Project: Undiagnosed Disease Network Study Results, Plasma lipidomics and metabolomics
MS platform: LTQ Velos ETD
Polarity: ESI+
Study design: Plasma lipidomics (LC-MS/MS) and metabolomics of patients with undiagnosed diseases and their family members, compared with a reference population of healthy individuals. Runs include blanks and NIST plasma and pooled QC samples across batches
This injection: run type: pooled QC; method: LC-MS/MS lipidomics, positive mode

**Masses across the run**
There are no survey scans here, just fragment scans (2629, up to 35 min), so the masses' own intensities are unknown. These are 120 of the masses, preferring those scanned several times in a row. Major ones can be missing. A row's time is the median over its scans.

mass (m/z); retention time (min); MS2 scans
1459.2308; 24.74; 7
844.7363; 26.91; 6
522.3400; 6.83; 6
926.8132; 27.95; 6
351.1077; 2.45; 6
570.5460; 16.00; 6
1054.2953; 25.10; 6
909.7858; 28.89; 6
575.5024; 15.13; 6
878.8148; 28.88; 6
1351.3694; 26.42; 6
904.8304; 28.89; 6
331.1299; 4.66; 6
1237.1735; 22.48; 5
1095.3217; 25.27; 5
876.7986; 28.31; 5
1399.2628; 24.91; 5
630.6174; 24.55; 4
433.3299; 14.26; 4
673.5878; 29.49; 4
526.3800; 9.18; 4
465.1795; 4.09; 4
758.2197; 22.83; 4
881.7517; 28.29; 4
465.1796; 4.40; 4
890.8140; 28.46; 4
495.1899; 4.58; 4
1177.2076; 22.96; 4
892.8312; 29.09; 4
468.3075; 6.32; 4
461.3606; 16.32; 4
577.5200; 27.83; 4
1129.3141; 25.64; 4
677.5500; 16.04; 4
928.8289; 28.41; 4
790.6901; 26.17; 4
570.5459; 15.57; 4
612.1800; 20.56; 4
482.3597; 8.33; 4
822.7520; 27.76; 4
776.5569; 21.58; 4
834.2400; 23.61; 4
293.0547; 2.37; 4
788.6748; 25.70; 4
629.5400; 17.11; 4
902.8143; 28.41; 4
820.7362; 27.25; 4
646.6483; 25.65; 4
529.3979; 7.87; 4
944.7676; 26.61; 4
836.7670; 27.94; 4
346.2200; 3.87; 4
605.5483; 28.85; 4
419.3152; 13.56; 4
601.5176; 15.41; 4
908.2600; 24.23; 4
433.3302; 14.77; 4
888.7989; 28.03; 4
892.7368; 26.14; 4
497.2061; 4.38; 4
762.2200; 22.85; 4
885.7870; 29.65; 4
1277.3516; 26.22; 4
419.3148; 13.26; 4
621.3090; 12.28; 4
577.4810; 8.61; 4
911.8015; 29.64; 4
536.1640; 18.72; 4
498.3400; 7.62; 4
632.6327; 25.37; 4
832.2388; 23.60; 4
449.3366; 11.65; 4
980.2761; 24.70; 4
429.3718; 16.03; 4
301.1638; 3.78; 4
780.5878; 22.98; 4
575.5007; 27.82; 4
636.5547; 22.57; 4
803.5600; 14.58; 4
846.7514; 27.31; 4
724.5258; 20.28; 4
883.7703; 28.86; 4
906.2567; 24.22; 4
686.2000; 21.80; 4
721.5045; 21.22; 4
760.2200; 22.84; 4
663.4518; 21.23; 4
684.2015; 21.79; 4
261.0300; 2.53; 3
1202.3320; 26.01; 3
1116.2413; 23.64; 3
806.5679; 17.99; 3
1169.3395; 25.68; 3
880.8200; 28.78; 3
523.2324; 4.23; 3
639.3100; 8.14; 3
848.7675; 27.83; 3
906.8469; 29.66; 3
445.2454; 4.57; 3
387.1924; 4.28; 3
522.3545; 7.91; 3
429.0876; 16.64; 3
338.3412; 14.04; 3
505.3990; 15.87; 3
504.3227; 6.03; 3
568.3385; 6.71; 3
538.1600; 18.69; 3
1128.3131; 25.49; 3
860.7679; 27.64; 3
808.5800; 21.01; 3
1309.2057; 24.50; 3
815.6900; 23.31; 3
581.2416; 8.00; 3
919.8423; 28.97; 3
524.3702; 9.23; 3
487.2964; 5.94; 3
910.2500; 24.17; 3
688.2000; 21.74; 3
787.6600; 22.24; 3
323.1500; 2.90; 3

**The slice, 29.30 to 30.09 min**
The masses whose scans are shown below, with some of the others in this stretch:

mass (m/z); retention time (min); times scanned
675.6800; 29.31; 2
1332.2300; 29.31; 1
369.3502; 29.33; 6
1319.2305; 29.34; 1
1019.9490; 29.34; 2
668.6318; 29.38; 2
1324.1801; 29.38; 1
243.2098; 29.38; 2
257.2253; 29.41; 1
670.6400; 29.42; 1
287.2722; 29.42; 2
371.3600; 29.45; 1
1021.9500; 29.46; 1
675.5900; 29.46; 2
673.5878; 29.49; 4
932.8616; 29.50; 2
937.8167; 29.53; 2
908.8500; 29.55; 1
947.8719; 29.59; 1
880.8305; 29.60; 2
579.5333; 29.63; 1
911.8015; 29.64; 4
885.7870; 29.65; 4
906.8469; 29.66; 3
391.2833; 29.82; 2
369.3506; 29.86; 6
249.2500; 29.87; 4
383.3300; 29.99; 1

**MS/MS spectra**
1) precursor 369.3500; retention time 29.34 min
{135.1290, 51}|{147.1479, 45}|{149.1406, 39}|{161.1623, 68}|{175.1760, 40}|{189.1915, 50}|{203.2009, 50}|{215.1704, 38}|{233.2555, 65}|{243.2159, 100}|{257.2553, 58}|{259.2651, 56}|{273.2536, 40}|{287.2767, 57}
Tentative composition C27H45+. This scan alone may not settle the call. Much of the strong signal is not assigned to this ion.

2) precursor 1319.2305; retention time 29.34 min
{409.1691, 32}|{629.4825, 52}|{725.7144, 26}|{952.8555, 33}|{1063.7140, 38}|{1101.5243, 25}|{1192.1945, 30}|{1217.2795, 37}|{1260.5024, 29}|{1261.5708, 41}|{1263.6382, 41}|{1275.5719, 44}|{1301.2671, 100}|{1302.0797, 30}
Tentative composition C90H160NO4+. Another ion of the same compound would help confirm this.

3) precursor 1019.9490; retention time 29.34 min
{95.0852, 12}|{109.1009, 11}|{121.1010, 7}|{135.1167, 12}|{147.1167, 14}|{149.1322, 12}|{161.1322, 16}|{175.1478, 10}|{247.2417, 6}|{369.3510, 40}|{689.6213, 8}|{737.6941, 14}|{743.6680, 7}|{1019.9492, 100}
Ion C72H123O2+, likely [M+H]+ of C72H122O2; structure open. This scan alone may not settle the call.
Ranked candidates for C72H122O2 [M+H]+: CC(C)CCCC(C)C1CCC2C3CC=C4CC(CCCCCCCCC=CCCCCCCCC(=O)OC5CCC6(C)C(=CCC7C6CCC6(C)C(C(C)CCCC(C)C)CCC76)C5)CCC4(C)C3CCC12C: 0.25; other: 0.75
Assigned peaks: 1019.9492 C72H123O2+ (precursor); 743.6680 C52H87O2+; 737.6941 C54H89+; 689.6213 C48H81O2+; 369.3510 C27H45+; 247.2417 C18H31+; 175.1478 C13H19+; 161.1322 C12H17+; 149.1322 C11H17+; 147.1167 C11H15+; 135.1167 C10H15+; 121.1010 C9H13+; 109.1009 C8H13+; 95.0852 C7H11+

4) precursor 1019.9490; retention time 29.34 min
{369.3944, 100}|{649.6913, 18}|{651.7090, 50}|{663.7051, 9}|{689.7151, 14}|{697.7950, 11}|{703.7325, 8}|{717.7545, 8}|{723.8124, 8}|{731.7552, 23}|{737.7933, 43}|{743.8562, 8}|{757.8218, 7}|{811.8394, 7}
Tentative composition C72H123O2+. This scan alone may not settle the call. Much of the strong signal is not assigned to this ion.

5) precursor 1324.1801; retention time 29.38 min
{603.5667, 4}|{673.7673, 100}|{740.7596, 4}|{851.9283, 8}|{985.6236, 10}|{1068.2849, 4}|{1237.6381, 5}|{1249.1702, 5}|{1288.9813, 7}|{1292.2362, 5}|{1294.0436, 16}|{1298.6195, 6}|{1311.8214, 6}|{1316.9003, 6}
Tentative composition C90H156NaO4+. Another ion of the same compound would help confirm this. Much of the strong signal is not assigned to this ion.

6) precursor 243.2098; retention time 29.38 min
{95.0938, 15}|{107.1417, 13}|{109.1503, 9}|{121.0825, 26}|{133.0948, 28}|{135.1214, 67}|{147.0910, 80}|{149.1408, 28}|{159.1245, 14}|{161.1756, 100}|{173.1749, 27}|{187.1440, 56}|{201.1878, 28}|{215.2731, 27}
Ion formula C18H27+; adduct and structure open. This scan alone may not settle the call. Much of the strong signal is not assigned to this ion.

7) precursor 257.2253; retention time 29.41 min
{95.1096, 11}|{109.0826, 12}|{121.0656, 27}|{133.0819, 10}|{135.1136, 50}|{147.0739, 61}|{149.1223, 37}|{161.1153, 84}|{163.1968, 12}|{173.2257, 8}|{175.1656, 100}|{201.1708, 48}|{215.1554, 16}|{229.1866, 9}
Ion formula C19H29+; adduct and structure open. This scan alone may not settle the call. Much of the strong signal is not assigned to this ion.

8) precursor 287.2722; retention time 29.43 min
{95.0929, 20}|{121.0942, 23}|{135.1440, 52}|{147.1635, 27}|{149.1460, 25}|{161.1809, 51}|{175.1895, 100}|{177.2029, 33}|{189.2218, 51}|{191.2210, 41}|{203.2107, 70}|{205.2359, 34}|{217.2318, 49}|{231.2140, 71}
Ion formula C21H35+; adduct and structure open. This scan alone may not settle the call. Much of the strong signal is not assigned to this ion.

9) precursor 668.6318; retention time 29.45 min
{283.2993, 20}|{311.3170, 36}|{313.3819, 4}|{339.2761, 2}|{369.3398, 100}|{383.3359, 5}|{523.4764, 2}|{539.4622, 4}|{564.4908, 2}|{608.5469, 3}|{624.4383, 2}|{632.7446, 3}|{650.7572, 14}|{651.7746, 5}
Tentative composition C45H82NO2+.
Assigned peaks: 369.3398 C26H43N+•; 283.2993 C19H39O+

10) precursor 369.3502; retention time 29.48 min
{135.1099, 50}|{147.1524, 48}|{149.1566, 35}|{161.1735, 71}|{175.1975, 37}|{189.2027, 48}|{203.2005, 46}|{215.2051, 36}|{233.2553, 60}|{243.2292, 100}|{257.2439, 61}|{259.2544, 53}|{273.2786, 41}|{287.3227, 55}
Ion formula C27H45+; adduct and structure open. This scan alone may not settle the call. Much of the strong signal is not assigned to this ion.

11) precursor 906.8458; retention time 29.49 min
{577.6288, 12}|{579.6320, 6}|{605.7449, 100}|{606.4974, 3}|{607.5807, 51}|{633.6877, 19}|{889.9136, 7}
Tentative composition C57H112NO6+.

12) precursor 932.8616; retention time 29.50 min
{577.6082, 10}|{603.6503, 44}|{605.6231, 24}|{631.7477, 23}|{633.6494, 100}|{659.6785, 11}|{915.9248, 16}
Ion formula C59H114NO6+; adduct and structure open. This scan alone may not settle the call.

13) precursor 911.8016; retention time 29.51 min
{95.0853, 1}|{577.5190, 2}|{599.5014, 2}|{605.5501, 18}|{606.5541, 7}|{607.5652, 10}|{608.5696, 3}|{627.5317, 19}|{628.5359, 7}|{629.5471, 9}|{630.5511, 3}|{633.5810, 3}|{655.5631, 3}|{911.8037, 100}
Ion C57H108NaO6+, likely [M+Na]+ of C57H108O6; structure open. Likely class: Glycerolipids.
Assigned peaks: 911.8037 C57H108NaO6+ (precursor); 655.5631 C41H76NaO4+; 627.5317 C39H72NaO4+; 599.5014 C37H68NaO4+; 577.5190 C37H69O4+; 95.0853 C7H11+

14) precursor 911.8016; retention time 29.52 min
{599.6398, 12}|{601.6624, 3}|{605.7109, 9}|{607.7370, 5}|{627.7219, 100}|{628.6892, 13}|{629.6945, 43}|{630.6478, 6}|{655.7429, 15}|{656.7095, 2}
Ion formula C57H108NaO6+; adduct and structure open. This scan alone may not settle the call.

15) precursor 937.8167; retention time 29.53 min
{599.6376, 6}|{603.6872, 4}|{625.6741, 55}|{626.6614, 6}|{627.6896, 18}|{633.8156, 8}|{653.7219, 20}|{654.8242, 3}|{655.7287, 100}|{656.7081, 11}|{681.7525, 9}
Ion formula C59H110NaO6+; adduct and structure open. This scan alone may not settle the call.

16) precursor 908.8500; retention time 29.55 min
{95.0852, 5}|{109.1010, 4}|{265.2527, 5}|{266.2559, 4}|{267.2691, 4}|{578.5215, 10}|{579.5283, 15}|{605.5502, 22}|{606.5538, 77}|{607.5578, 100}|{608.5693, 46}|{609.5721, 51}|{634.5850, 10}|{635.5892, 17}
Tentative composition C57H112NO6+. What was isolated is the M+2 isotope of that ion.

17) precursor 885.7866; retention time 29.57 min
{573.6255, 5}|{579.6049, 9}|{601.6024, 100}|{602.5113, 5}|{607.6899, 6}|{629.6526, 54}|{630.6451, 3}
Ion formula C55H106NaO6+; adduct and structure open. This scan alone may not settle the call.

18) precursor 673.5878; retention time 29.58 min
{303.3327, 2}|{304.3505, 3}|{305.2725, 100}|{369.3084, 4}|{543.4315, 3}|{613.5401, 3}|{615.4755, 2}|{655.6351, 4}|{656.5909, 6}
Ion formula C45H78NaO2+; adduct and structure open. This scan alone may not settle the call. Much of the strong signal is not assigned to this ion.

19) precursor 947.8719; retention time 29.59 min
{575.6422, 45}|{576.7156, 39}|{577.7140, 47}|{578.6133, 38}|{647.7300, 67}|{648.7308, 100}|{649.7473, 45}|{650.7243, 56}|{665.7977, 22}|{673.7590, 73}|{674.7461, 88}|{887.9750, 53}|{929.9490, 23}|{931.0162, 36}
Tentative composition C59H115N2O6+. This scan alone may not settle the call.

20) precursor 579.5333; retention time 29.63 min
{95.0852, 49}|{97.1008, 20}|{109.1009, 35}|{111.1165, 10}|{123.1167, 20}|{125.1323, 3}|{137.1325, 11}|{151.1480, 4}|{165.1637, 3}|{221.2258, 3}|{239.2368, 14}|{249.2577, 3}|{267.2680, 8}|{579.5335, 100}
Tentative composition C37H71O4+.
Assigned peaks: 579.5335 C37H71O4+ (precursor); 267.2680 C18H35O+; 249.2577 C18H33+; 239.2368 C16H31O+; 221.2258 C16H29+; 165.1637 C12H21+; 151.1480 C11H19+; 137.1325 C10H17+; 125.1323 C9H17+; 123.1167 C9H15+; 111.1165 C8H15+; 109.1009 C8H13+; 97.1008 C7H13+; 95.0852 C7H11+

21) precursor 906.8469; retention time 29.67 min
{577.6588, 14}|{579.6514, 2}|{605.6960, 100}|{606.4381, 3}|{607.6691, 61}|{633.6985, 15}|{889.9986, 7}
Comes out with scan 13, and together they fit one molecule, C57H108O6, as [M+Na]+ there and [M+NH4]+ here. That would make the ion C57H112NO6+.
Assigned peaks: 605.6960 C43H89+

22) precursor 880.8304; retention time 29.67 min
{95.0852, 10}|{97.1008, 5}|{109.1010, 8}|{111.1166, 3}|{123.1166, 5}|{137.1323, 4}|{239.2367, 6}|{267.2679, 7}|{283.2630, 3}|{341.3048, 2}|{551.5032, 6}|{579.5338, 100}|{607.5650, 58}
triacylglycerol; TG 52:0; C55H106O6; [M+NH4]+.
Assigned peaks: 607.5650 C39H75O4+; 579.5338 C37H71O4+; 551.5032 C35H67O4+; 267.2679 C18H35O+; 239.2367 C16H31O+; 123.1166 C9H15+; 109.1010 C8H13+; 97.1008 C7H13+; 95.0852 C7H11+

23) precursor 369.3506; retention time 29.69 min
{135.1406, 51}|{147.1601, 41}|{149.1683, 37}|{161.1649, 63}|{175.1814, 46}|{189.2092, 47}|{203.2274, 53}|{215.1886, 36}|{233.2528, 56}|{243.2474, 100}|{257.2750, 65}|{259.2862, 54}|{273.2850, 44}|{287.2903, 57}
Tentative composition C27H45+. This scan alone may not settle the call. Much of the strong signal is not assigned to this ion.

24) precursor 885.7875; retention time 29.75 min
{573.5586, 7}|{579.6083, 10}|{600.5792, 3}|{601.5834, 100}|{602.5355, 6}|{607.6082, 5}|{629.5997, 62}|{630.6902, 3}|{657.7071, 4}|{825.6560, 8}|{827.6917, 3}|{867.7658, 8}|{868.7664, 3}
Comes out with scan 22, and together they fit one molecule, C55H106O6, as [M+NH4]+ there and [M+Na]+ here. That would make the ion C55H106NaO6+.

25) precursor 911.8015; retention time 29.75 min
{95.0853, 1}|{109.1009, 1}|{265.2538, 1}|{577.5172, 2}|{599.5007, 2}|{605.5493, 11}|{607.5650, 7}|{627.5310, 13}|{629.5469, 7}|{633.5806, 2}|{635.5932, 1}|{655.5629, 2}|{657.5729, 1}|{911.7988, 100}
Ion C57H108NaO6+, likely [M+Na]+ of C57H108O6; structure open. Likely class: Glycerolipids.
Assigned peaks: 911.7988 C57H108NaO6+ (precursor); 655.5629 C41H76NaO4+; 627.5310 C39H72NaO4+; 599.5007 C37H68NaO4+; 109.1009 C8H13+; 95.0853 C7H11+

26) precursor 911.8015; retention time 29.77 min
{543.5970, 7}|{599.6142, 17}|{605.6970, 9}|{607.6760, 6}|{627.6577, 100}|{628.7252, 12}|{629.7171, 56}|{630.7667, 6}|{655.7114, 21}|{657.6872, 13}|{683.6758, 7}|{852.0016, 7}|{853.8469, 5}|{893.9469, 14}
Ion formula C57H108NaO6+; adduct and structure open. This scan alone may not settle the call.

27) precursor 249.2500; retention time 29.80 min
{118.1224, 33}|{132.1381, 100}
No confident match or formula.

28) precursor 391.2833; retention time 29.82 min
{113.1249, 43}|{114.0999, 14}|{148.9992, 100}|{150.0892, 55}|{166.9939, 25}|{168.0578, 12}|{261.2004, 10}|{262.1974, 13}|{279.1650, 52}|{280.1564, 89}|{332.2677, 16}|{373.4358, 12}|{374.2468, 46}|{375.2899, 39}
Ion formula C24H39O4+; adduct and structure open. This scan alone may not settle the call. Much of the strong signal is not assigned to this ion.

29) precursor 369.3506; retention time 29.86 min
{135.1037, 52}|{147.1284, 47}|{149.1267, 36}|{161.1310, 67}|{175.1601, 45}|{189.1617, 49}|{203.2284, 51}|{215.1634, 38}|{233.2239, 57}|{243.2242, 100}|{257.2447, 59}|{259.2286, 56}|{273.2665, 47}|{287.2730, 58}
Ion formula C27H45+; adduct and structure open. This scan alone may not settle the call. Much of the strong signal is not assigned to this ion.

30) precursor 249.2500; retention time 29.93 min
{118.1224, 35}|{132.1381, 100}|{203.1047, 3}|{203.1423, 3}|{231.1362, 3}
No annotation.

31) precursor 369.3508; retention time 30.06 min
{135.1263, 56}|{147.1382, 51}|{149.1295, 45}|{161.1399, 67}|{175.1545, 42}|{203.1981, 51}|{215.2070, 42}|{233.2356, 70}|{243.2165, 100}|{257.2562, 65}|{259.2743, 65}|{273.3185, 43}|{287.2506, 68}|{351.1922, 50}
Ion formula C27H45+; adduct and structure open. This scan alone may not settle the call. Much of the strong signal is not assigned to this ion.

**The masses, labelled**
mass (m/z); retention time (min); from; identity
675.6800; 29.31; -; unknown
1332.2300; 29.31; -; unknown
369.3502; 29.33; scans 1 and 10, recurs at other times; tentatively C27H45+ (the spectrum may be mixed) (perhaps background, or a peak's tail)
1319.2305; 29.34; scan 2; tentatively C90H160NO4+
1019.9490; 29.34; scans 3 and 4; probably C72H122O2 [M+H]+
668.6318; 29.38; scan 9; tentatively C45H82NO2+
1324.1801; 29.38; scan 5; tentatively C90H156NaO4+ (the spectrum may be mixed)
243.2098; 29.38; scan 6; probably C18H27+ (the spectrum may be mixed)
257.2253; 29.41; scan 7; probably C19H29+ (the spectrum may be mixed)
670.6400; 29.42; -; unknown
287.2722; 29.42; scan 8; probably C21H35+ (the spectrum may be mixed)
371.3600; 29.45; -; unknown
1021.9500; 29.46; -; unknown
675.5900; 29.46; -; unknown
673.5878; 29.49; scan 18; probably C45H78NaO2+ (the spectrum may be mixed)
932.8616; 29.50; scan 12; probably C59H114NO6+
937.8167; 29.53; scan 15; probably C59H110NaO6+
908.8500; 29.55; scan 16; perhaps an isotope peak of C57H112NO6+
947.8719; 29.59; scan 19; tentatively C59H115N2O6+
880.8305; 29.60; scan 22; TG 52:0, C55H106O6 [M+NH4]+
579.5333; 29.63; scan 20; tentatively C37H71O4+
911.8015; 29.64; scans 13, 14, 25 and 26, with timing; probably [M+Na]+ of the molecule that gives 906.8469 (C57H108O6)
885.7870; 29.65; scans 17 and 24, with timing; probably [M+Na]+ of the molecule that gives 880.8305 (TG 52:0)
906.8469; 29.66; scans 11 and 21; probably C57H108O6 [M+NH4]+
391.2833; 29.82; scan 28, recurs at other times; probably C24H39O4+ (the spectrum may be mixed) (perhaps background, or a peak's tail)
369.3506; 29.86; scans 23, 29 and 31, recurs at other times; tentatively C27H45+ (the spectrum may be mixed) (perhaps background, or a peak's tail)
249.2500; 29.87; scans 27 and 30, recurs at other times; unknown (perhaps background, or a peak's tail)
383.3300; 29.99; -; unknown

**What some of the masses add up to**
- At 29.60 min, 2 masses probably come from one molecule, TG 52:0 (C55H106O6): 880.8305 [M+NH4]+ and 885.7870 [M+Na]+.
- At 29.66 min, 2 masses probably come from one molecule, C57H108O6: 906.8469 [M+NH4]+ and 911.8015 [M+Na]+.